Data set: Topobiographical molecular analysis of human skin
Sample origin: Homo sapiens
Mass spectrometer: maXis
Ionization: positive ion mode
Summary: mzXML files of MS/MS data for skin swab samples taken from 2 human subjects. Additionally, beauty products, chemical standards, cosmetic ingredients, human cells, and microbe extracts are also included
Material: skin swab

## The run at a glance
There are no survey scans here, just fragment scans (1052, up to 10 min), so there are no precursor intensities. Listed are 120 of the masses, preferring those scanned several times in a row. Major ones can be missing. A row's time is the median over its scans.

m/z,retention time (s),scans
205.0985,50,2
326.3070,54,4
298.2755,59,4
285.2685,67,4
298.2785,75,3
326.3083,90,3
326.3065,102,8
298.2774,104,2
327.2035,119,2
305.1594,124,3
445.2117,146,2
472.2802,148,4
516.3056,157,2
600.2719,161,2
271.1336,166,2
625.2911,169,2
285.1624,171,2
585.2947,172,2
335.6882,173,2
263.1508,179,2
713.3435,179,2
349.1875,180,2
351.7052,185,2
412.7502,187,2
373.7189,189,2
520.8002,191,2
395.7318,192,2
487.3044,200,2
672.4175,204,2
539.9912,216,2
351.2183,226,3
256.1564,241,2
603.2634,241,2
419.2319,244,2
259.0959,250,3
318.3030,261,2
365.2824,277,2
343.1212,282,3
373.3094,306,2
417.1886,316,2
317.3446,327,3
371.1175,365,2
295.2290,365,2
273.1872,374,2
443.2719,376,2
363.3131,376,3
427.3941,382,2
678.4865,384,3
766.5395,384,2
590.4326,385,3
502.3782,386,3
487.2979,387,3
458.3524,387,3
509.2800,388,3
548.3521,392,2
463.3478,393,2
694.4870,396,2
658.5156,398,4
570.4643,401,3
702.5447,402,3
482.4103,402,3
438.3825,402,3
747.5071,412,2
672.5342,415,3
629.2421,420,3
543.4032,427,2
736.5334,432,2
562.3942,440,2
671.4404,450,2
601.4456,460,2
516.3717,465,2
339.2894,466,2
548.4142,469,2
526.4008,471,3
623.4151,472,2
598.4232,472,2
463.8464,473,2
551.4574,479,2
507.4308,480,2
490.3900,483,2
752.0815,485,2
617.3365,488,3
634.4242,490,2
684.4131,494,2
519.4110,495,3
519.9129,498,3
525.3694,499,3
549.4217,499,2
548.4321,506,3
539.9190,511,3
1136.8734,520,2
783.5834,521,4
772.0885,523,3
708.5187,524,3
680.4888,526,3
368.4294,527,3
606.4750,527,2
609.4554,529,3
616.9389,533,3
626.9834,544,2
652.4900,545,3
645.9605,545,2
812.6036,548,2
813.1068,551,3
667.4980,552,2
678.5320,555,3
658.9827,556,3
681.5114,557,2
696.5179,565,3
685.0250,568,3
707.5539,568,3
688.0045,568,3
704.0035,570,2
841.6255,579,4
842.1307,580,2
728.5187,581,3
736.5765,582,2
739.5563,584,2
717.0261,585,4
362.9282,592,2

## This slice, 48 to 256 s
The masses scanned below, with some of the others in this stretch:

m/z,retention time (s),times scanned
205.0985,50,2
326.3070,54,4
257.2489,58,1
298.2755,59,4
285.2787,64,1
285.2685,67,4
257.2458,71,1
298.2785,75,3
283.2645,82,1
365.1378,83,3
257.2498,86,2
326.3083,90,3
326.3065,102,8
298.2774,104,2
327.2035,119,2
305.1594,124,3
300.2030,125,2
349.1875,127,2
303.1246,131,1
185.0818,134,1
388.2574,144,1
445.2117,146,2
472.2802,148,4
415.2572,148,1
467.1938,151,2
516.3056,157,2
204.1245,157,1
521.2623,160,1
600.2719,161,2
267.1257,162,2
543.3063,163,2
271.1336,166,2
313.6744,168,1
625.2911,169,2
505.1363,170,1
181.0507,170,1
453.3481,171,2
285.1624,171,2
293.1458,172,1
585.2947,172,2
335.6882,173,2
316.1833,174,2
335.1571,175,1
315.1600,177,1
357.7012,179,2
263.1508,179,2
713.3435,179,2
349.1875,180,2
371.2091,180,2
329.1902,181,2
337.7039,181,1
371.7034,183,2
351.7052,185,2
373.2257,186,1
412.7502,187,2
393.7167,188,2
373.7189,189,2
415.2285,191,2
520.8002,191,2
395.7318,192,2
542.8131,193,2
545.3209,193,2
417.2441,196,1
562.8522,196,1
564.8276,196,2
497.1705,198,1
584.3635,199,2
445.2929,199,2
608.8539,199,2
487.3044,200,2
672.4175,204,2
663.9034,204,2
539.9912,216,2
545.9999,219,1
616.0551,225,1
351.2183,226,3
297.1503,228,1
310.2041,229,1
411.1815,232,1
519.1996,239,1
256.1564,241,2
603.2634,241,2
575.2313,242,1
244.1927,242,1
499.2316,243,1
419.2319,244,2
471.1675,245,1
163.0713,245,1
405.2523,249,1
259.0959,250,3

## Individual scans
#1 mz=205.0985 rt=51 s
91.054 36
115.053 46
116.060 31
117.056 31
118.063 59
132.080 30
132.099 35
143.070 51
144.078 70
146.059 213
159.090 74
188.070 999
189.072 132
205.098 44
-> Likely Tryptophan, NC(Cc1c[nH]c2ccccc12)C(=O)O (C11H12N2O2, [M+H]+). Confidence 0.82. Class: Indoles and derivatives.
Fragment ions: m/z 115.053 C9H7+ (loss of C2H6N2O2) | m/z 118.063 C8H8N+ (piece *c1c[nH]c2ccccc12) | m/z 144.078 C10H10N+ (loss of CH3NO2) | m/z 146.059 C9H8NO+ (loss of C2H5NO) | m/z 159.090 C10H11N2+ tryptophan immonium | m/z 188.070 C11H10NO2+ (loss of NH3) | m/z 205.098 C11H13N2O2+ (precursor)
Ranked candidates for C11H12N2O2 [M+H]+: Tryptophan, NC(Cc1c[nH]c2ccccc12)C(=O)O 82% | none of these 18%

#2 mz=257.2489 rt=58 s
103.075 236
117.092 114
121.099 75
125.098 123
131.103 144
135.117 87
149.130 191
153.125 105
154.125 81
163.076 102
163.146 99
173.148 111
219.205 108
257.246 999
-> Tentative composition C16H33O2+.

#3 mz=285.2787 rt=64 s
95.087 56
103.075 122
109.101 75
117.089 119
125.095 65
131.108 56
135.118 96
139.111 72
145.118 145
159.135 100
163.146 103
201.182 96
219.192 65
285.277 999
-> Tentative composition C18H37O2+. Confidence 0.84.
Fragment ions: m/z 95.087 C7H11+ | m/z 103.075 C5H11O2+ | m/z 109.101 C8H13+ | m/z 117.089 C6H13O2+ | m/z 125.095 C8H13O+ | m/z 135.118 C10H15+ | m/z 139.111 C9H15O+ | m/z 159.135 C9H19O2+ | m/z 201.182 C12H25O2+ (loss of C6H12) | m/z 285.277 C18H37O2+ (precursor)

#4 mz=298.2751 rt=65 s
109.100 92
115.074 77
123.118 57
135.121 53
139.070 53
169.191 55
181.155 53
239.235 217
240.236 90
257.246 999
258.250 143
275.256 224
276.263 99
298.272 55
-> Tentative composition C18H36NO2+. This scan alone may not settle the call. Confidence 0.75.
Fragment ions: m/z 109.100 C8H13+ | m/z 115.074 C6H11O2+ | m/z 239.235 C16H31O+ (loss of C2H5NO) | m/z 257.246 C16H33O2+ (loss of C2H3N) | m/z 298.272 C18H36NO2+ (precursor)

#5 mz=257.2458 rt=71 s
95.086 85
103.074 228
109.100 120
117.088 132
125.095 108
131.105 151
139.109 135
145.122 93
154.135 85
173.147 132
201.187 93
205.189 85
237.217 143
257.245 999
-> Tentative composition C16H33O2+.

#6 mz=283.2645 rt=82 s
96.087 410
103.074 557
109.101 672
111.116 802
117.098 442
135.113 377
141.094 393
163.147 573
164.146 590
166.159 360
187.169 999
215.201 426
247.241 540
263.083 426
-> Tentative composition C18H35O2+. Much of the strong signal is not assigned to this ion.

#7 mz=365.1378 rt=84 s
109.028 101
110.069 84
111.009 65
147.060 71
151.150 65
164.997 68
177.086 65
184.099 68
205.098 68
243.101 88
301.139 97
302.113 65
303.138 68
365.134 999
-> Tentative composition C20H22NaO5+. This ion alone may not settle the call.

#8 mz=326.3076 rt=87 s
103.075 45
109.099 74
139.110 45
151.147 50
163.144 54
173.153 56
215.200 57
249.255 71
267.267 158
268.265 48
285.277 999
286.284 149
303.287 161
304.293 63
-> Tentative composition C20H40NO2+. Confidence 0.69.
Fragment ions: m/z 103.075 C5H11O2+ | m/z 109.099 C8H13+ | m/z 139.110 C9H15O+ | m/z 151.147 C11H19+ | m/z 173.153 C10H21O2+ | m/z 215.200 C13H27O2+ | m/z 249.255 C18H33+ (loss of C2H7NO2) | m/z 267.267 C18H35O+ (loss of C2H5NO) | m/z 268.265 C17H34NO+ (loss of C3H6O) | m/z 285.277 C18H37O2+ (loss of C2H3N)

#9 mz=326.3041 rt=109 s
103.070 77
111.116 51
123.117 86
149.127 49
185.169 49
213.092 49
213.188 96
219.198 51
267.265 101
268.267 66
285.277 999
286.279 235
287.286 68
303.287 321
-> Tentative composition C20H40NO2+. This scan alone may not settle the call. Confidence 0.76.
Fragment ions: m/z 111.116 C8H15+ | m/z 123.117 C9H15+ | m/z 267.265 C18H35O+ (loss of C2H5NO) | m/z 285.277 C18H37O2+ (loss of C2H3N)

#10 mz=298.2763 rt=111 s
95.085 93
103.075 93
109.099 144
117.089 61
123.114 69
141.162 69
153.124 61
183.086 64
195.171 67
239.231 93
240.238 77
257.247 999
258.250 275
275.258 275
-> Tentative composition C18H36NO2+. This scan alone may not settle the call. Confidence 0.67.
Fragment ions: m/z 95.085 C7H11+ | m/z 103.075 C5H11O2+ | m/z 109.099 C8H13+ | m/z 117.089 C6H13O2+ | m/z 141.162 C10H21+ | m/z 195.171 C13H23O+ | m/z 257.247 C16H33O2+ (loss of C2H3N)

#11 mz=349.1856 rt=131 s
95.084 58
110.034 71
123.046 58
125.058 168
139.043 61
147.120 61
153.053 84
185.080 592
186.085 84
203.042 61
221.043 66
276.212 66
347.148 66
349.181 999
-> [M+Na]+ of C14H30O8; best candidate, uncertain: heptaethylene glycol, OCCOCCOCCOCCOCCOCCOCCO. This ion alone may not settle the call. Confidence 0.52.
Fragment ions: m/z 153.053 C8H9O3+ | m/z 185.080 C9H13O4+ | m/z 349.181 C14H30NaO8+ (precursor)

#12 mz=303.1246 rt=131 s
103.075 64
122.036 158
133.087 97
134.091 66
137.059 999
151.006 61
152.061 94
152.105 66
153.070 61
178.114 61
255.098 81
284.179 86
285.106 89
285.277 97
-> Likely formula C17H18O5 ([M+H]+, ion C17H19O5+). This scan alone may not settle the call. Confidence 0.78.
Fragment ions: m/z 103.075 C5H11O2+ | m/z 137.059 C8H9O2+ | m/z 153.070 C12H9+ | m/z 255.098 C16H15O3+ (loss of CH4O2)

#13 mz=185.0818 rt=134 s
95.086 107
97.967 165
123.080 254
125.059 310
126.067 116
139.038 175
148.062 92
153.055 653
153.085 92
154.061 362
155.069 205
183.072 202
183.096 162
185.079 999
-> Tentative composition C9H13O4+. Confidence 0.87.
Fragment ions: m/z 95.086 C7H11+ (loss of C2H2O4) | m/z 123.080 C8H11O+ (loss of CH2O3) | m/z 125.059 C7H9O2+ (loss of C2H4O2) | m/z 139.038 C7H7O3+ (loss of C2H6O) | m/z 153.055 C8H9O3+ (loss of CH4O) | m/z 155.069 C8H11O3+ (loss of CH2O)
Ranked candidates for C9H12O4 [M+H]+: 3,4,5-Trimethoxyphenol, COc1cc(O)cc(OC)c1OC 16% | none of these 84%

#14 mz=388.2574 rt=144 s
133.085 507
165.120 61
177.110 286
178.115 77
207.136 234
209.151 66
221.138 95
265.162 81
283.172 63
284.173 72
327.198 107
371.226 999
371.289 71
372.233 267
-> Likely Octaethylene glycol, OCCOCCOCCOCCOCCOCCOCCOCCO (C16H34O9, [M+NH4]+). Confidence 0.79.
Fragment ions: m/z 133.085 C6H13O3+ (piece *CCOCCOCCO) | m/z 177.110 C8H17O4+ (piece *CCOCCOCCOCCO) | m/z 207.136 C13H19O2+ | m/z 209.151 C13H21O2+ | m/z 283.172 C12H27O7+ (piece *OCCOCCOCCOCCOCCOCCO) | m/z 327.198 C14H31O8+ (piece *OCCOCCOCCOCCOCCOCCOCCO) | m/z 371.226 C16H35O9+ (loss of NH3)
Ranked candidates for C16H34O9 [M+NH4]+: Octaethylene glycol, OCCOCCOCCOCCOCCOCCOCCOCCO 79% | none of these 21%

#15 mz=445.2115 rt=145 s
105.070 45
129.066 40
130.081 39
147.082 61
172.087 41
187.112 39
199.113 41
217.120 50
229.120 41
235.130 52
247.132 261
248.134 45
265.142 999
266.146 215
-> Tentatively dihydrophaseic acid 4-O-glucoside, CC(C=CC1(O)C2(C)COC1(C)CC(OC1OC(CO)C(O)C(O)C1O)C2)=CC(=O)O or a related isomer (C21H32O10, [M+H]+). Confidence 0.67.
Fragment ions: m/z 105.070 C8H9+ | m/z 217.120 C14H17O2+ | m/z 229.120 C15H17O2+ | m/z 235.130 C14H19O3+ | m/z 247.132 C15H19O3+ | m/z 265.142 C15H21O4+

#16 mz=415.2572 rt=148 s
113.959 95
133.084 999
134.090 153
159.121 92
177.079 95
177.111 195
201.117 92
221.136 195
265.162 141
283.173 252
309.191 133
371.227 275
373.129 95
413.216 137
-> Likely Nonaethylene glycol, OCCOCCOCCOCCOCCOCCOCCOCCOCCO (C18H38O10, [M+H]+). Confidence 0.83.
Fragment ions: m/z 133.084 C6H13O3+ (piece *CCOCCOCCO) | m/z 177.111 C8H17O4+ (piece *CCOCCOCCOCCO) | m/z 221.136 C10H21O5+ (piece *CCOCCOCCOCCOCCO) | m/z 265.162 C12H25O6+ (piece *CCOCCOCCOCCOCCOCCO) | m/z 283.173 C12H27O7+ (piece *OCCOCCOCCOCCOCCOCCO) | m/z 309.191 C14H29O7+ (piece *CCOCCOCCOCCOCCOCCOCCO) | m/z 371.227 C16H35O9+ (loss of C2H4O)
Ranked candidates for C18H38O10 [M+H]+: Nonaethylene glycol, OCCOCCOCCOCCOCCOCCOCCOCCOCCO 83% | none of these 17%

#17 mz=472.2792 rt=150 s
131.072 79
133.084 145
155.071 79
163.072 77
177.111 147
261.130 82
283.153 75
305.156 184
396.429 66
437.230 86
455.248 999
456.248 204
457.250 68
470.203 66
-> Tentative composition C20H42NO11+. This scan alone may not settle the call. Confidence 0.60.
Fragment ions: m/z 133.084 C6H13O3+ | m/z 155.071 C8H11O3+ | m/z 177.111 C8H17O4+ | m/z 455.248 C20H39O11+ (loss of NH3)

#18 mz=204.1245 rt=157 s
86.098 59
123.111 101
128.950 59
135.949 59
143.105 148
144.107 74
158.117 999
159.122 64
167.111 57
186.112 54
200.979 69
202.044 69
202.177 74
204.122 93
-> Ion formula C9H18NO4+; adduct and structure open. Confidence 0.96. Class: Carboxylic acids and derivatives.
Fragment ions: m/z 86.098 C5H12N+ | m/z 143.105 C8H15O2+ (loss of CH3NO2) | m/z 158.117 C8H16NO2+ (loss of CH2O2) | m/z 186.112 C9H16NO3+ (loss of H2O) | m/z 204.122 C9H18NO4+ (precursor)

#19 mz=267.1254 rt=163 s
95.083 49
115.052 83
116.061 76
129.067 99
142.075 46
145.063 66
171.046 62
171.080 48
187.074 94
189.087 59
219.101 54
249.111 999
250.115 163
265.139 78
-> Tentative composition C14H19O5+. Confidence 0.60.
Fragment ions: m/z 95.083 C7H11+ | m/z 115.052 C9H7+ | m/z 129.067 C10H9+ | m/z 145.063 C10H9O+ | m/z 171.080 C12H11O+ | m/z 187.074 C12H11O2+ | m/z 219.101 C13H15O3+ (loss of CH4O2) | m/z 249.111 C14H17O4+ (loss of H2O)

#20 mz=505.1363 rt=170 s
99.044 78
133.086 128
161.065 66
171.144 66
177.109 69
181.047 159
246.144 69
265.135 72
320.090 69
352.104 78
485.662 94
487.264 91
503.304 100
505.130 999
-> Tentative composition C22H26NaO12+. This ion alone may not settle the call.

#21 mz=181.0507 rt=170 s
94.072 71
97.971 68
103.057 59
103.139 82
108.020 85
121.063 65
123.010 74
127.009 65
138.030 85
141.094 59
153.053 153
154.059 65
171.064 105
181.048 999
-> Tentative composition C9H9O4+. This scan alone may not settle the call.

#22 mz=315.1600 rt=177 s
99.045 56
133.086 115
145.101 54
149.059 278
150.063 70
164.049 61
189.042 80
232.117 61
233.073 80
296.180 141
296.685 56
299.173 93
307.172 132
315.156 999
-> Tentative composition C19H23O4+. This scan alone may not settle the call.

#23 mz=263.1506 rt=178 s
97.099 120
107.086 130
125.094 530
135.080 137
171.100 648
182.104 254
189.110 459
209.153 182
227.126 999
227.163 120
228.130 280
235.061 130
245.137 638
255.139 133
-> A weak lead: MG 9:1;O2, C12H22O6, [M+H]+. Confidence 0.56.
Fragment ions: m/z 97.099 C7H13+ | m/z 107.086 C8H11+ | m/z 125.094 C8H13O+ | m/z 135.080 C9H11O+ | m/z 171.100 C9H15O3+ (loss of C3H8O3) | m/z 189.110 C9H17O4+ (loss of C3H6O2) | m/z 227.126 C12H19O4+ (loss of 2 H2O) | m/z 245.137 C12H21O5+ (loss of H2O)

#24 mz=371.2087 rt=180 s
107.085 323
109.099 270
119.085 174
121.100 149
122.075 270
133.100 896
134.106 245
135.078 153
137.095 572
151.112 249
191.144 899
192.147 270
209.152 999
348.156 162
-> Tentative composition C19H31O7+. Confidence 0.82.
Fragment ions: m/z 107.085 C8H11+ | m/z 109.099 C8H13+ | m/z 119.085 C9H11+ | m/z 121.100 C9H13+ | m/z 133.100 C10H13+ | m/z 135.078 C9H11O+ | m/z 137.095 C9H13O+ | m/z 151.112 C10H15O+ | m/z 191.144 C13H19O+ | m/z 209.152 C13H21O2+

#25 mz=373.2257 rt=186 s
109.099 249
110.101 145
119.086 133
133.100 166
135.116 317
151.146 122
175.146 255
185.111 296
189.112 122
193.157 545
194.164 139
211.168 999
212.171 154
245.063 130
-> Likely formula C19H32O7 ([M+H]+, ion C19H33O7+). Confidence 0.75.
Fragment ions: m/z 109.099 C8H13+ | m/z 119.086 C9H11+ | m/z 133.100 C10H13+ | m/z 135.116 C10H15+ | m/z 151.146 C11H19+ | m/z 175.146 C13H19+ | m/z 189.112 C9H17O4+ | m/z 193.157 C13H21O+ | m/z 211.168 C13H23O2+ | m/z 245.063 C10H13O7+

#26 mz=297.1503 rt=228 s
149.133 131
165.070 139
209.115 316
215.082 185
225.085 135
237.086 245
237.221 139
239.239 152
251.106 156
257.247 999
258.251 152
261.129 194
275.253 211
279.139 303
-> Tentative composition C19H21O3+. This scan alone may not settle the call. Much of the strong signal is not assigned to this ion.

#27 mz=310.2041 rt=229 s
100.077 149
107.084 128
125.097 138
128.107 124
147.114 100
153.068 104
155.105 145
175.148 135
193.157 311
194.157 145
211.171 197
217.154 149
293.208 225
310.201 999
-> Tentative composition C17H28NO4+. This scan alone may not settle the call.

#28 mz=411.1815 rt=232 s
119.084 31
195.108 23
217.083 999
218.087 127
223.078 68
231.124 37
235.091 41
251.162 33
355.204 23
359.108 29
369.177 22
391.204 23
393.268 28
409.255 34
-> Tentative composition C22H28NaO6+. Confidence 0.69.
Fragment ions: m/z 235.091 C11H16NaO4+

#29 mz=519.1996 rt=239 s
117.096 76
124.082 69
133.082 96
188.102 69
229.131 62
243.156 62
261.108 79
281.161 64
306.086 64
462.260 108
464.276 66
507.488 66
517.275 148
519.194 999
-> Tentative composition C23H32N2NaO10+. This ion alone may not settle the call.

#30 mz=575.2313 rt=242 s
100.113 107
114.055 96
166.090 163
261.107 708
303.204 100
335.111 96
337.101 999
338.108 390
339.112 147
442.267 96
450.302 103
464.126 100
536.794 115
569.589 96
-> Tentative composition C31H35N4O5S+. Confidence 0.58.
Fragment ions: m/z 100.113 C6H14N+ | m/z 114.055 C5H8NO2+ | m/z 166.090 C6H16NO2S+ | m/z 261.107 C14H17N2OS+ | m/z 338.108 C18H16N3O4+
Ranked candidates for C31H34N4O5S [M+H]+: CCCCN(C)S(=O)(=O)c1ccc2[nH]c(O)c(C(=Nc3ccc(C(=O)N4CCOCC4)cc3)c3ccccc3)c2c1 14% | none of these 86%

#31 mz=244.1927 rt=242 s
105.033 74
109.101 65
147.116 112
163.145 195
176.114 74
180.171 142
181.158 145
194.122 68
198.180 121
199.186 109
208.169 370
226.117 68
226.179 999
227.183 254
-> Tentative composition C13H26NO3+. Confidence 0.88.
Fragment ions: m/z 105.033 C7H5O+ | m/z 109.101 C8H13+ | m/z 147.116 C11H15+ | m/z 181.158 C12H21O+ (loss of CH5NO2) | m/z 208.169 C13H22NO+ (loss of 2 H2O) | m/z 226.179 C13H24NO2+ (loss of H2O)

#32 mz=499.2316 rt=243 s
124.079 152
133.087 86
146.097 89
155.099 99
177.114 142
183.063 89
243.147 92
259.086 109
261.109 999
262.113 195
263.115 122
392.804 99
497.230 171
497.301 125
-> Tentative composition C26H36NaO8+. This scan alone may not settle the call.

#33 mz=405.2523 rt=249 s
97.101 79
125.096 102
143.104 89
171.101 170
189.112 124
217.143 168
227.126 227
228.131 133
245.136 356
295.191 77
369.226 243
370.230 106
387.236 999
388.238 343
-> Tentative composition C20H37O8+.
Fragment ions: m/z 97.101 C7H13+ | m/z 125.096 C8H13O+ | m/z 143.104 C8H15O2+ | m/z 171.101 C9H15O3+ | m/z 189.112 C9H17O4+ | m/z 217.143 C11H21O4+ | m/z 227.126 C12H19O4+ | m/z 245.136 C12H21O5+ | m/z 295.191 C17H27O4+ | m/z 369.226 C20H33O6+ (loss of 2 H2O) | m/z 387.236 C20H35O7+ (loss of H2O)

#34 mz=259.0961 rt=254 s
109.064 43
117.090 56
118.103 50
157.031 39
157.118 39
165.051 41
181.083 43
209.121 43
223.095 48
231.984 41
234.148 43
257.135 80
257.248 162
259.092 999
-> Tentative composition C13H16NaO4+. This ion alone may not settle the call.

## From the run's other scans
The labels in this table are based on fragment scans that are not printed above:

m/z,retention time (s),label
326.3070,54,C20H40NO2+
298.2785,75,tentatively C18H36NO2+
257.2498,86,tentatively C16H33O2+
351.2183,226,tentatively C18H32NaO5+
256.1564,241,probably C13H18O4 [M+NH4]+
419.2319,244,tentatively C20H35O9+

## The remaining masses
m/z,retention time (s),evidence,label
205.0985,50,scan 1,"likely Tryptophan, C11H12N2O2 [M+H]+"
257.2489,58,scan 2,tentatively C16H33O2+
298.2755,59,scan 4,tentatively C18H36NO2+
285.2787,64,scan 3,tentatively C18H37O2+
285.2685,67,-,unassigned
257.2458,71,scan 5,tentatively C16H33O2+
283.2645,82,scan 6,tentatively C18H35O2+ (the spectrum may be mixed)
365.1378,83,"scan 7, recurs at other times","tentatively C20H22NaO5+ (perhaps background, or a peak's tail)"
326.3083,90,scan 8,tentatively C20H40NO2+
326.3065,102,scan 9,tentatively C20H40NO2+
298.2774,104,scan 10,tentatively C18H36NO2+
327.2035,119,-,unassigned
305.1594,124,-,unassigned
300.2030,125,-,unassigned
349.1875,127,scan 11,"tentatively heptaethylene glycol, C14H30O8 [M+Na]+, usually a lab contaminant"
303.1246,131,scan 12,probably C17H18O5 [M+H]+
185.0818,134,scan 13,tentatively C9H13O4+
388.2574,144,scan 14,"likely Octaethylene glycol, C16H34O9 [M+NH4]+, usually a lab contaminant"
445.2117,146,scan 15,"tentatively dihydrophaseic acid 4-O-glucoside or an isomer, C21H32O10 [M+H]+"
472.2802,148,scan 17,tentatively C20H42NO11+
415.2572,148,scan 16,"likely Nonaethylene glycol, C18H38O10 [M+H]+, usually a lab contaminant"
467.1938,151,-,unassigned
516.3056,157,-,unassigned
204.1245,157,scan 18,C9H18NO4+
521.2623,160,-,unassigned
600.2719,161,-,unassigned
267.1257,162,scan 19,tentatively C14H19O5+
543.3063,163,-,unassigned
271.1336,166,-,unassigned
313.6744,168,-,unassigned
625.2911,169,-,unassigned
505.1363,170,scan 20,tentatively C22H26NaO12+
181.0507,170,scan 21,tentatively C9H9O4+
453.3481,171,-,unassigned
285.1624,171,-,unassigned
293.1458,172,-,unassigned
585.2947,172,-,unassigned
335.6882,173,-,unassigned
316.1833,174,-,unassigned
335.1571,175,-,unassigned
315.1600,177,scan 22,tentatively C19H23O4+
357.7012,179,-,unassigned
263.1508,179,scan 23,"tentatively MG 9:1;O2, C12H22O6 [M+H]+"
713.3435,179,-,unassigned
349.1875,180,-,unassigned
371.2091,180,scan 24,tentatively C19H31O7+
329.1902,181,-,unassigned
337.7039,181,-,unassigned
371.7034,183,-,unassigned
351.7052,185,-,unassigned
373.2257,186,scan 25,probably C19H32O7 [M+H]+
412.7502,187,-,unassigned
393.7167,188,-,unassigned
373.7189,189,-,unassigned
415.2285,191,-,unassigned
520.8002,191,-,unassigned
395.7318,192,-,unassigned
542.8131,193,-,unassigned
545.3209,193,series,"likely a PEG-type polymer or detergent, one of a series 44.026 Da apart in neutral mass"
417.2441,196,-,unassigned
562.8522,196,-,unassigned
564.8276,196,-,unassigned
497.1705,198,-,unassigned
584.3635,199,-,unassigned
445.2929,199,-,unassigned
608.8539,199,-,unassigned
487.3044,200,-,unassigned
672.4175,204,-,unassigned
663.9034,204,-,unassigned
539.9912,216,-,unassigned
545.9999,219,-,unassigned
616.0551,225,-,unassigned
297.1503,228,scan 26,tentatively C19H21O3+ (the spectrum may be mixed)
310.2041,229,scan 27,tentatively C17H28NO4+
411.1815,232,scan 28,tentatively C22H28NaO6+
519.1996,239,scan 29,tentatively C23H32N2NaO10+
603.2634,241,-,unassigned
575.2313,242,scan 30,tentatively C31H35N4O5S+
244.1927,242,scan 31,tentatively C13H26NO3+
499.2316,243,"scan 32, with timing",probably [2M+Na]+ of the molecule that gives 256.1564 (C13H18O4)
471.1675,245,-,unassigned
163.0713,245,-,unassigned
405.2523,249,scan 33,tentatively C20H37O8+
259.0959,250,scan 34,tentatively C13H16NaO4+

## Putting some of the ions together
- At 241 s, 2 masses probably come from one molecule, C13H18O4: 256.1564 [M+NH4]+ and 499.2316 [2M+Na]+.